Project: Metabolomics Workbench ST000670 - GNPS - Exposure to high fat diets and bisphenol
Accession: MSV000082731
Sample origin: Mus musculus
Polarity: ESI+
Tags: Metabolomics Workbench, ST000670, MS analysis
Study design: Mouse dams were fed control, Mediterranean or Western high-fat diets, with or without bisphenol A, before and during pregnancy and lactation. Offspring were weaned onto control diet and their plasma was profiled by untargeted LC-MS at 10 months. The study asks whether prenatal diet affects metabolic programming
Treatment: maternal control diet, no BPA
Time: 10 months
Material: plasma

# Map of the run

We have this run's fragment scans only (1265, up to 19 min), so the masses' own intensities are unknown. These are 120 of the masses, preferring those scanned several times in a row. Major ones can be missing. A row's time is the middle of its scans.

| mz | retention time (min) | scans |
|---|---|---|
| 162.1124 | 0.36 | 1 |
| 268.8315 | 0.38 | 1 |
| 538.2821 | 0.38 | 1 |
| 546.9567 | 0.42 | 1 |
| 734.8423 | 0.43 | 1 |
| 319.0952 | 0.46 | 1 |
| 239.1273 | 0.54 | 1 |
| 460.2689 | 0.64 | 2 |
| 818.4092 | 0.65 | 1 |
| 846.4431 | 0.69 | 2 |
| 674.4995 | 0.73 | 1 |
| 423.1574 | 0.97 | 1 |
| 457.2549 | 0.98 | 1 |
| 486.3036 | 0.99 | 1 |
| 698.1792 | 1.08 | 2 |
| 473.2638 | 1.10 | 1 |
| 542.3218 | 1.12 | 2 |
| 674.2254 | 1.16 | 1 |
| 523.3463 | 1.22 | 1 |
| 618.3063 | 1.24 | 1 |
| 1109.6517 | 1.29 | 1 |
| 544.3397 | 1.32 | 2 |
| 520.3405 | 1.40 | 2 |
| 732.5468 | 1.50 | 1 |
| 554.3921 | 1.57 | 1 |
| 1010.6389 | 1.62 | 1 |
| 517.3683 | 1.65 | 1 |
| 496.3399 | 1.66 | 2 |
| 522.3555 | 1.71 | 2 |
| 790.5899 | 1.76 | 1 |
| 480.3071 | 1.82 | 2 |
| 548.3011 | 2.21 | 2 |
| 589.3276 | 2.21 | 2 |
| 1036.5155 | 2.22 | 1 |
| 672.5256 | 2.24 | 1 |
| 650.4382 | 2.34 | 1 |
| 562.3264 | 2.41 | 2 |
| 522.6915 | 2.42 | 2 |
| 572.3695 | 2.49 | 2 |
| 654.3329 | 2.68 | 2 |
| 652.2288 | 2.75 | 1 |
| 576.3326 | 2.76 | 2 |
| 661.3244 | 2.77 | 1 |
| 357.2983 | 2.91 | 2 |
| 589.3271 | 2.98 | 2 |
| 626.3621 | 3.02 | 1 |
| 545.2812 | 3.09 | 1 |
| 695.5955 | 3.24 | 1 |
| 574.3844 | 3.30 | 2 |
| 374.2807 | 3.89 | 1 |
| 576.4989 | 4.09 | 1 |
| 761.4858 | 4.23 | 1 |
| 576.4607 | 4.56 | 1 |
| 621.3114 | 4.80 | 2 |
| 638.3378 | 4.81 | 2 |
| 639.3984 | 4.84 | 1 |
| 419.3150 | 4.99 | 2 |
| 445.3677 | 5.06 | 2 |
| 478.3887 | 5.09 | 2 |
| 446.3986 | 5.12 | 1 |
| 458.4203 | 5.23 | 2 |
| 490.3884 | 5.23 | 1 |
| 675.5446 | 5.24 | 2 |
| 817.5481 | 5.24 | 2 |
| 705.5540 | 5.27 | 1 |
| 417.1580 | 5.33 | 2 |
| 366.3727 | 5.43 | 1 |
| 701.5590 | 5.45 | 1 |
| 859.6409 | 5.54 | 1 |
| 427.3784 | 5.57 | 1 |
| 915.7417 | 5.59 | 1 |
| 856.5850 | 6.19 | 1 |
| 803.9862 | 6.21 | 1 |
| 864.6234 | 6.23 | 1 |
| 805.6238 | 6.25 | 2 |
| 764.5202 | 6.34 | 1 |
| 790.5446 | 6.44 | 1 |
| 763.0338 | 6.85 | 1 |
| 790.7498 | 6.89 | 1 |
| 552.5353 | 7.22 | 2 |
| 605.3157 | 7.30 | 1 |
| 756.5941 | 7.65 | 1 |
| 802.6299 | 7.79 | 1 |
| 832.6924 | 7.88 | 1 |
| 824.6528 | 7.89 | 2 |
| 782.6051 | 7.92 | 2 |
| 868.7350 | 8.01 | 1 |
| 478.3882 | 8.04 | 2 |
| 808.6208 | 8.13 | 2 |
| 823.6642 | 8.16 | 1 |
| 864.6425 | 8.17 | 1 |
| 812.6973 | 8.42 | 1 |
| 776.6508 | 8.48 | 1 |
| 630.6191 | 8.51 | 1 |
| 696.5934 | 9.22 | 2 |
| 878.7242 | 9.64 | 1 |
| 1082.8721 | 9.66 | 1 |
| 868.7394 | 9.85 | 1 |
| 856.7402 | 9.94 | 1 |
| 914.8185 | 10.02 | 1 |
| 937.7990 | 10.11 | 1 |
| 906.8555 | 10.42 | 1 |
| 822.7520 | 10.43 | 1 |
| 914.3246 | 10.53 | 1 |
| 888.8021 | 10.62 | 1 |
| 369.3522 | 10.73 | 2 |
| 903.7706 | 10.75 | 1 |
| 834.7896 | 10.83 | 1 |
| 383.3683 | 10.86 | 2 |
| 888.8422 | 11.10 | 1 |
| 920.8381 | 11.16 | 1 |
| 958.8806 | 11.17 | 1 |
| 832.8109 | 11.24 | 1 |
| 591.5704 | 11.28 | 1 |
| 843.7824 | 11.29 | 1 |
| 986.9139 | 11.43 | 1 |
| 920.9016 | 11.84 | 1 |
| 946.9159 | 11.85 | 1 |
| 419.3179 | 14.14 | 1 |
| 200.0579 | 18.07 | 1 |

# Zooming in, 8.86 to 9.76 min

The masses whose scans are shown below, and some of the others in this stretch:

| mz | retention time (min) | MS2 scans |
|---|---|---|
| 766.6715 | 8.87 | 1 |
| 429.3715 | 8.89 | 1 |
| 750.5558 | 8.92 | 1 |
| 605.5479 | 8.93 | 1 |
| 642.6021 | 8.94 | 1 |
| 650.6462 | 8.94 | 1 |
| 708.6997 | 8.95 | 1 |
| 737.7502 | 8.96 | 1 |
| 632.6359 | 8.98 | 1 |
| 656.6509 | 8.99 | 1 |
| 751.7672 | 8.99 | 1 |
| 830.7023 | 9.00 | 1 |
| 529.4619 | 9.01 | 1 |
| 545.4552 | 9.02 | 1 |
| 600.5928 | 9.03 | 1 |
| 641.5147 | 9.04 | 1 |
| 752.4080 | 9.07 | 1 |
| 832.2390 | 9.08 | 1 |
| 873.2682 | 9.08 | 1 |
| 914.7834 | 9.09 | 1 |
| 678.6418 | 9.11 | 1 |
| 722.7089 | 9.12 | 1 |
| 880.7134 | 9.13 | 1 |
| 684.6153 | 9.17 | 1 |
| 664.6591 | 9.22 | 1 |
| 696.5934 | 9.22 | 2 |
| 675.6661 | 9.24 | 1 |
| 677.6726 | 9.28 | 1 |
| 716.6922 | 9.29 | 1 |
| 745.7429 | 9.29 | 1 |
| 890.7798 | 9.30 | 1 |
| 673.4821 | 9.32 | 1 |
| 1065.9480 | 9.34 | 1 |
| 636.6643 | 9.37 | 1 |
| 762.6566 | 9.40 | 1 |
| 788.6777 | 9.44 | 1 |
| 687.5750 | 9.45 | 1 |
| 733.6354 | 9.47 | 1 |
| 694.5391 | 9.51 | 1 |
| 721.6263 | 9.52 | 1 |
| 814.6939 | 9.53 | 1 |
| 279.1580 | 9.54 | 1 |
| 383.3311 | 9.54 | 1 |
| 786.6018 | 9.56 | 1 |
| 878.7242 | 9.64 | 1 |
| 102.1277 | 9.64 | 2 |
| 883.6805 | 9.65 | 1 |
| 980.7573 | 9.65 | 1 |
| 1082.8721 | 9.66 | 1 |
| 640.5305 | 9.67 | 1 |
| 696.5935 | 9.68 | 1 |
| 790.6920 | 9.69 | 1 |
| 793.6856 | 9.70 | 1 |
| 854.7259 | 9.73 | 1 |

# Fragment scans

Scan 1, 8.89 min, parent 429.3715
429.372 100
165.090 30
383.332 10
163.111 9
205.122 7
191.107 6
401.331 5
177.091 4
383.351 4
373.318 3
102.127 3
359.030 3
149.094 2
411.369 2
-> Ion formula probably C29H49O2+. This scan alone may not settle the call.

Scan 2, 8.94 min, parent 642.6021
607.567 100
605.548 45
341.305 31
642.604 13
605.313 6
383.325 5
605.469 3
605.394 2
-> [M+NH4]+ of DG 18:0_18:0, C39H76O5 (rule-based lipid annotation). Branching and the place of the chain on the backbone are not determined.
Fragment ions:
  341.305 C21H41O3+
  607.567 C39H75O4+
  642.604 C39H80NO5+ (precursor)

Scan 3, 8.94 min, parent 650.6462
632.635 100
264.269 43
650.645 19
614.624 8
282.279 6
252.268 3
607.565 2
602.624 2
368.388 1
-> The fragments point to ceramide: Cer 18:1;O2/24:0, C42H83NO3, [M+H]+. Double-bond positions are not determined.
Fragment ions:
  264.269 C18H34N+
  282.279 C18H36NO+
  614.624 C42H80NO+
  632.635 C42H82NO2+
  650.645 C42H84NO3+ (precursor)

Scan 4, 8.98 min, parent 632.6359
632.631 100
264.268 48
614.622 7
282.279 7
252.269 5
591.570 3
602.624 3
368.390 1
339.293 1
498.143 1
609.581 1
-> Appears at about the same time as scan 3, and the two masses fit one molecule, C42H83NO3, as [M+H]+ there and [M+H-H2O]+ here. So this ion is probably C42H82NO2+.
Fragment ions:
  252.269 C17H34N+
  264.268 C18H34N+
  282.279 C18H36NO+
  602.624 C41H80NO+
  614.622 C42H80NO+
  632.631 C42H82NO2+ (precursor)

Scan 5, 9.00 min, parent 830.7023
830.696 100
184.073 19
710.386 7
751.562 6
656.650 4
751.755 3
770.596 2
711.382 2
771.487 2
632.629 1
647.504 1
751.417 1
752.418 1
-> Lipid: PC O-40:1 (C48H96NO7P, [M+H]+).
Fragment ions:
  184.073 C5H15NO4P+
  647.504 C36H72O7P+
  830.696 C48H97NO7P+ (precursor)

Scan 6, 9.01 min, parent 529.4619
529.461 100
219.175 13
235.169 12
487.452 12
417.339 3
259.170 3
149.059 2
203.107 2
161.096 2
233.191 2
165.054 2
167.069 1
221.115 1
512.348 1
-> Ion formula probably C35H61O3+. Estimated probability 0.66.
Fragment ions:
  149.059 C9H9O2+
  161.096 C11H13O+
  165.054 C9H9O3+
  203.107 C13H15O2+
  219.175 C15H23O+
  233.191 C16H25O+
  235.169 C15H23O2+
  259.170 C17H23O2+
  417.339 C27H45O3+
  487.452 C33H59O2+
  529.461 C35H61O3+ (precursor)
Candidates for C35H60O3 [M+H]+, with the chance of each:
  CCCCCCCCCCCCCCCCCCOC(=O)C=Cc1cc(C(C)(C)C)c(O)c(C(C)(C)C)c1 (0.12)
  not listed (0.88)

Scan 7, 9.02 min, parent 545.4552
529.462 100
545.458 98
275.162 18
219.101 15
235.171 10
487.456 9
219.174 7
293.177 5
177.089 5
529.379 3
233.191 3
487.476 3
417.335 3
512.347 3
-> Ion formula probably C35H61O4+.

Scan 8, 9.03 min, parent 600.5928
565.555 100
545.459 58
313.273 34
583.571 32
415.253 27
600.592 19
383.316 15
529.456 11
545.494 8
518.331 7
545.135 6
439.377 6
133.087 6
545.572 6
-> Ion formula C37H78NO4+; adduct and structure open. This scan alone may not settle the call.

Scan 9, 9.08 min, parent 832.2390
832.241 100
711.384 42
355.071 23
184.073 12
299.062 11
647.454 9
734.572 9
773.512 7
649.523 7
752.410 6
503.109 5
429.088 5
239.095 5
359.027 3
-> Likely siloxane background ion. This scan alone may not settle the call. Estimated probability 0.93.

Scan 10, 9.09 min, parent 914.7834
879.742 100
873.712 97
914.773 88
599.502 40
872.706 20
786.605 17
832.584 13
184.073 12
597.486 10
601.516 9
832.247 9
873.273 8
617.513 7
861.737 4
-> Ion C57H104NO7+, likely [M+NH4]+ of C57H100O7; structure open. Estimated probability 0.94. Likely class: Glycerolipids.
Fragment ions:
  597.486 C39H65O4+
  599.502 C39H67O4+
  601.516 C39H69O4+
  617.513 C39H69O5+
  879.742 C57H99O6+
  914.773 C57H104NO7+ (precursor)

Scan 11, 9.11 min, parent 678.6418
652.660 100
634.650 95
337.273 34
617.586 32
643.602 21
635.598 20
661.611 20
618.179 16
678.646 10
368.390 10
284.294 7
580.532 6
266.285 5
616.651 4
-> Ion formula probably C43H84NO4+. Estimated probability 0.87.
Fragment ions:
  266.285 C18H36N+
  284.294 C18H38NO+
  337.273 C21H37O3+
  368.390 C24H50NO+
  580.532 C36H70NO4+
  617.586 C41H77O3+
  634.650 C42H84NO2+
  635.598 C41H79O4+
  643.602 C43H79O3+
  661.611 C43H81O4+
  678.646 C43H84NO4+ (precursor)

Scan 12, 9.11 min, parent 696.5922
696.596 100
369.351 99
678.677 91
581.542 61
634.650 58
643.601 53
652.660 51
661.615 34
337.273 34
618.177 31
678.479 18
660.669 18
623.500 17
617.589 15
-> Ion formula probably C45H78NO4+.

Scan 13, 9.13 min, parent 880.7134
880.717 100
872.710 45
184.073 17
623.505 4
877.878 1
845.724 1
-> Ion formula probably C52H99NO7P+.

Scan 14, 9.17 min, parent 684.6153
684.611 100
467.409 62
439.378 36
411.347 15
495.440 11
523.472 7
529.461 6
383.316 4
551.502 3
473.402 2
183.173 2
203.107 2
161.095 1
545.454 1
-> [M+NH4]+ of TG 38:0, C41H78O6 (rule-based lipid annotation).
Fragment ions:
  383.316 C23H43O4+
  411.347 C25H47O4+
  439.378 C27H51O4+
  467.409 C29H55O4+
  495.440 C31H59O4+
  523.472 C33H63O4+
  551.502 C35H67O4+
  684.611 C41H82NO6+ (precursor)

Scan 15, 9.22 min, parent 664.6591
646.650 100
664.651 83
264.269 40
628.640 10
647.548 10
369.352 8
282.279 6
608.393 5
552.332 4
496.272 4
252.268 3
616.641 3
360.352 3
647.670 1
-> Fragments are those of a ceramide. Mass fits Cer 18:1;O2/25:0, C43H85NO3, as [M+H]+.
Fragment ions:
  264.269 C18H34N+
  282.279 C18H36NO+
  628.640 C43H82NO+
  646.650 C43H84NO2+

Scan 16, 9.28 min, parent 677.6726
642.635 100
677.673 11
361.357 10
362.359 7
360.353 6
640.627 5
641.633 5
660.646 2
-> Likely inorganic or metal-containing ion. Estimated probability 0.80.

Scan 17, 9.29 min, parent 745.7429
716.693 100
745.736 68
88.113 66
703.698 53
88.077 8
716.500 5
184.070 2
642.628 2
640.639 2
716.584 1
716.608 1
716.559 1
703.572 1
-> Precursor loses C3H6 to 703.698. Low-mass fragments fit 88.113 C5H14N+, 88.077 C4H10NO+.

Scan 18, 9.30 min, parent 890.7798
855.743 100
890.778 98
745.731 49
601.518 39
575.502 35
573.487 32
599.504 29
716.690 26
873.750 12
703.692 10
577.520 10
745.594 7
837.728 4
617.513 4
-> Ion formula C55H104NO7+; adduct and structure open. Estimated probability 0.98. Likely class: Glycerolipids.
Fragment ions:
  573.487 C37H65O4+
  575.502 C37H67O4+
  577.520 C37H69O4+
  601.518 C39H69O4+
  617.513 C39H69O5+
  716.690 C47H90NO3+
  855.743 C55H99O6+
  873.750 C55H101O7+
  890.778 C55H104NO7+ (precursor)

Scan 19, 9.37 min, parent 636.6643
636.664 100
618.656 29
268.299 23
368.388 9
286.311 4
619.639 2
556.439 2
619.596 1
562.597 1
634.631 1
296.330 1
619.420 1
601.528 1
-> Tentatively N-[(2S,3R)-3-hydroxyoctadecan-2-yl]tetracosanamide, CCCCCCCCCCCCCCCCCCCCCCCC(=O)NC(C)C(O)CCCCCCCCCCCCCCC or a related isomer (C42H85NO2, [M+H]+). Estimated probability 0.53.
Fragment ions:
  268.299 C18H38N+
  286.311 C18H40NO+
  368.388 C24H50NO+
  618.656 C42H84NO+
  619.639 C42H83O2+
  636.664 C42H86NO2+ (precursor)

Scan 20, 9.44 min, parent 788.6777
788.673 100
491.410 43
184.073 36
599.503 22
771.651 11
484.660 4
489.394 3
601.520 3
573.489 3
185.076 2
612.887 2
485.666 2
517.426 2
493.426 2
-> Level 3: TG 46:4 | C49H86O6 | [M+NH4]+. Sum composition; the individual chains are not resolved.
Fragment ions:
  489.394 C31H53O4+
  491.410 C31H55O4+
  493.426 C31H57O4+
  517.426 C33H57O4+
  573.489 C37H65O4+
  599.503 C39H67O4+
  601.520 C39H69O4+
  771.651 C49H87O6+
  788.673 C49H90NO6+ (precursor)

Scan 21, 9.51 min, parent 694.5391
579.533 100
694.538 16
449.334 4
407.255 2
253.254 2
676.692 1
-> Ion formula C37H77NO8P+; adduct and structure open.

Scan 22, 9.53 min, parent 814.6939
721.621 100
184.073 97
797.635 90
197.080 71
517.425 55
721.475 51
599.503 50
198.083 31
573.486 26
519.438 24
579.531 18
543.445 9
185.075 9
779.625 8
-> Precursor ion composition C51H92NO6+; no structure assigned.
Fragment ions:
  197.080 C10H13O4+
  517.425 C33H57O4+
  519.438 C33H59O4+
  543.445 C35H59O4+
  573.486 C37H65O4+
  599.503 C39H67O4+
  721.621 C44H83NO6+•

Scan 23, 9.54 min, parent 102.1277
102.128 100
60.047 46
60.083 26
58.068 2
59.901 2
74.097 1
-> Ion formula probably C6H16N+.

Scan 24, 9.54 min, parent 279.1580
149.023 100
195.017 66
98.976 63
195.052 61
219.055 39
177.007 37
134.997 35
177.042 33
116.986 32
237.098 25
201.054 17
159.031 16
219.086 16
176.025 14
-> Ion C16H23O4+, likely [M+H]+ of C16H22O4; structure open. Much of the strong signal is not assigned to this ion.

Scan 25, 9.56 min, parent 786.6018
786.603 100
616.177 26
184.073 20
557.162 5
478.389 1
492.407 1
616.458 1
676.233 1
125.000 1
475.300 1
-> Level 3: PC 36:2 | C44H84NO8P | [M+H]+.
Fragment ions:
  184.073 C5H15NO4P+
  478.389 C29H52NO4+
  492.407 C30H54NO4+
  786.603 C44H85NO8P+ (precursor)

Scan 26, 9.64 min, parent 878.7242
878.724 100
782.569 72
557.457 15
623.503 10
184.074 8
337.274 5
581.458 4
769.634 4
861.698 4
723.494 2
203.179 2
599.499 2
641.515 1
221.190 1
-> Lipid: TG 53:8 (C56H92O6, [M+NH4]+). Sum composition; the individual chains are not resolved.
Fragment ions:
  337.274 C21H37O3+
  557.457 C36H61O4+
  581.458 C38H61O4+
  623.503 C41H67O4+
  769.634 C49H85O6+
  861.698 C56H93O6+
  878.724 C56H96NO6+ (precursor)

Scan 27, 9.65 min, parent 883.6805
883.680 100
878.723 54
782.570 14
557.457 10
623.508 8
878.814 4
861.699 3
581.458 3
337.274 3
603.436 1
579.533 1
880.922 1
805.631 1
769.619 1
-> Elutes with scan 26, and together they fit one molecule, C56H92O6, as [M+NH4]+ there and [M+Na]+ here. That would make the ion C56H92NaO6+.

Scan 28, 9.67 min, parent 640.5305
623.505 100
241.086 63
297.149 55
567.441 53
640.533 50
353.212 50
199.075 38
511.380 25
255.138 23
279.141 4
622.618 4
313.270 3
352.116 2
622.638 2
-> Ion C41H70NO4+, likely [M+NH4]+ of C41H66O4; structure open. Estimated probability 0.96.
Fragment ions:
  199.075 C13H11O2+
  241.086 C15H13O3+
  255.138 C17H19O2+
  297.149 C19H21O3+
  511.380 C33H51O4+
  567.441 C37H59O4+
  623.505 C41H67O4+
  640.533 C41H70NO4+ (precursor)

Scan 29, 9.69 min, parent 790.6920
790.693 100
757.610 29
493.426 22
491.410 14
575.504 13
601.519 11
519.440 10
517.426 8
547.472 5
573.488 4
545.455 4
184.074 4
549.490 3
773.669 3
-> triacylglycerol; TG 46:3; C49H88O6; [M+NH4]+.
Fragment ions:
  491.410 C31H55O4+
  493.426 C31H57O4+
  517.426 C33H57O4+
  519.440 C33H59O4+
  545.455 C35H61O4+
  547.472 C35H63O4+
  549.490 C35H65O4+
  573.488 C37H65O4+
  575.504 C37H67O4+
  601.519 C39H69O4+
  773.669 C49H89O6+
  790.693 C49H92NO6+ (precursor)

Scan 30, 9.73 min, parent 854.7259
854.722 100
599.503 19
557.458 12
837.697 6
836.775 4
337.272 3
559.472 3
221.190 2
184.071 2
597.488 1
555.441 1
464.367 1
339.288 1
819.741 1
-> [M+NH4]+ of TG 51:6, C54H92O6 (rule-based lipid annotation).
Fragment ions:
  221.190 C15H25O+
  339.288 C21H39O3+
  555.441 C36H59O4+
  557.458 C36H61O4+
  559.472 C36H63O4+
  597.488 C39H65O4+
  599.503 C39H67O4+
  837.697 C54H93O6+
  854.722 C54H96NO6+ (precursor)

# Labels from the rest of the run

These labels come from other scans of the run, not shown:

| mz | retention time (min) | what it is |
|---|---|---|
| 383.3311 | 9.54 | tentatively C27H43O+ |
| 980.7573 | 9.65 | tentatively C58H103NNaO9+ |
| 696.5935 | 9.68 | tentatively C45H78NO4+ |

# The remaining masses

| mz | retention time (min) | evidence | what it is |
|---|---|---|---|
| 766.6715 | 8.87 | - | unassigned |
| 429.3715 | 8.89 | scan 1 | tentatively C29H49O2+ |
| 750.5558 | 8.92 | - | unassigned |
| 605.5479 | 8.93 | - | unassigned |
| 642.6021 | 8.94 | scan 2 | DG 18:0_18:0, C39H76O5 [M+NH4]+ |
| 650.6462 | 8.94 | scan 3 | Cer 18:1;O2/24:0, C42H83NO3 [M+H]+ |
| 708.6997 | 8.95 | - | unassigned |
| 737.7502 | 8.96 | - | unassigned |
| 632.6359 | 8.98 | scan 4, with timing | probably [M+H-H2O]+ of the molecule that gives 650.6462 (Cer 18:1;O2/24:0) |
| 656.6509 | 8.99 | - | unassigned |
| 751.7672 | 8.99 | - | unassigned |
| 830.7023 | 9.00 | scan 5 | PC O-40:1, C48H96NO7P [M+H]+ |
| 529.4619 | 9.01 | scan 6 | tentatively C35H61O3+ |
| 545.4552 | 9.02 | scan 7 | tentatively C35H61O4+ |
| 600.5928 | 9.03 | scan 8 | probably C37H78NO4+ |
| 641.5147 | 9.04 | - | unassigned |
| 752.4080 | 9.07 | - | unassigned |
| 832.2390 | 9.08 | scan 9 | probably a siloxane background ion |
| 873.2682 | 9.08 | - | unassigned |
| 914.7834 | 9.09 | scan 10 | probably C57H100O7 [M+NH4]+ |
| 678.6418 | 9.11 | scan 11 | tentatively C43H84NO4+ |
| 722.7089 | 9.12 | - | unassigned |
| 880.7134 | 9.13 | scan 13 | tentatively C52H99NO7P+ |
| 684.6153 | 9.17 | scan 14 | TG 38:0, C41H78O6 [M+NH4]+ |
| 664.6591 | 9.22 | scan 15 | Cer 18:1;O2/25:0, C43H85NO3 [M+H]+ |
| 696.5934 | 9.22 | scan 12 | tentatively C45H78NO4+ |
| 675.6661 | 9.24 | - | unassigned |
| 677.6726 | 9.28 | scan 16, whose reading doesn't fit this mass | unassigned |
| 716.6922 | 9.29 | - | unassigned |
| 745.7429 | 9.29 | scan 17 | unassigned |
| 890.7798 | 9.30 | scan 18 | C55H104NO7+ |
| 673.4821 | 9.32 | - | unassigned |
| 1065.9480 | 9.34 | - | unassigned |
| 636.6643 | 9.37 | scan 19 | tentatively N-[(2S,3R)-3-hydroxyoctadecan-2-yl]tetracosanamide or an isomer, C42H85NO2 [M+H]+ |
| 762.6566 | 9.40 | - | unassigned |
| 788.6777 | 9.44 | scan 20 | TG 46:4, C49H86O6 [M+NH4]+ |
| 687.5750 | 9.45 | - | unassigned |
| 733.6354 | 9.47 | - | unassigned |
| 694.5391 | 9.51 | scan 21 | probably C37H77NO8P+ |
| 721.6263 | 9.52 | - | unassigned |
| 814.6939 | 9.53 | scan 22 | C51H92NO6+ |
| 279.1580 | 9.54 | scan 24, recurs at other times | probably C16H22O4 [M+H]+ (the spectrum may be mixed) (perhaps background, or a peak's tail) |
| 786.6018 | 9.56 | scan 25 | PC 36:2, C44H84NO8P [M+H]+ |
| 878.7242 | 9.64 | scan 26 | TG 53:8, C56H92O6 [M+NH4]+ |
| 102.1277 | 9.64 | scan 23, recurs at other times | tentatively C6H16N+ (perhaps background, or a peak's tail) |
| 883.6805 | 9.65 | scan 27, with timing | probably [M+Na]+ of the molecule that gives 878.7242 (TG 53:8) |
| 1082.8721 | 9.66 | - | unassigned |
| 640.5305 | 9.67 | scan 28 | probably C41H66O4 [M+NH4]+ |
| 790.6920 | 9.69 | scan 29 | TG 46:3, C49H88O6 [M+NH4]+ |
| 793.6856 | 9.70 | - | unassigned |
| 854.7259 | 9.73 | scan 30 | TG 51:6, C54H92O6 [M+NH4]+ |

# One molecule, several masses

- At 8.94 min, 2 masses probably come from one molecule, Cer 18:1;O2/24:0 (C42H83NO3): 650.6462 [M+H]+ and 632.6359 [M+H-H2O]+.
- At 9.64 min, 2 masses probably come from one molecule, TG 53:8 (C56H92O6): 878.7242 [M+NH4]+ and 883.6805 [M+Na]+.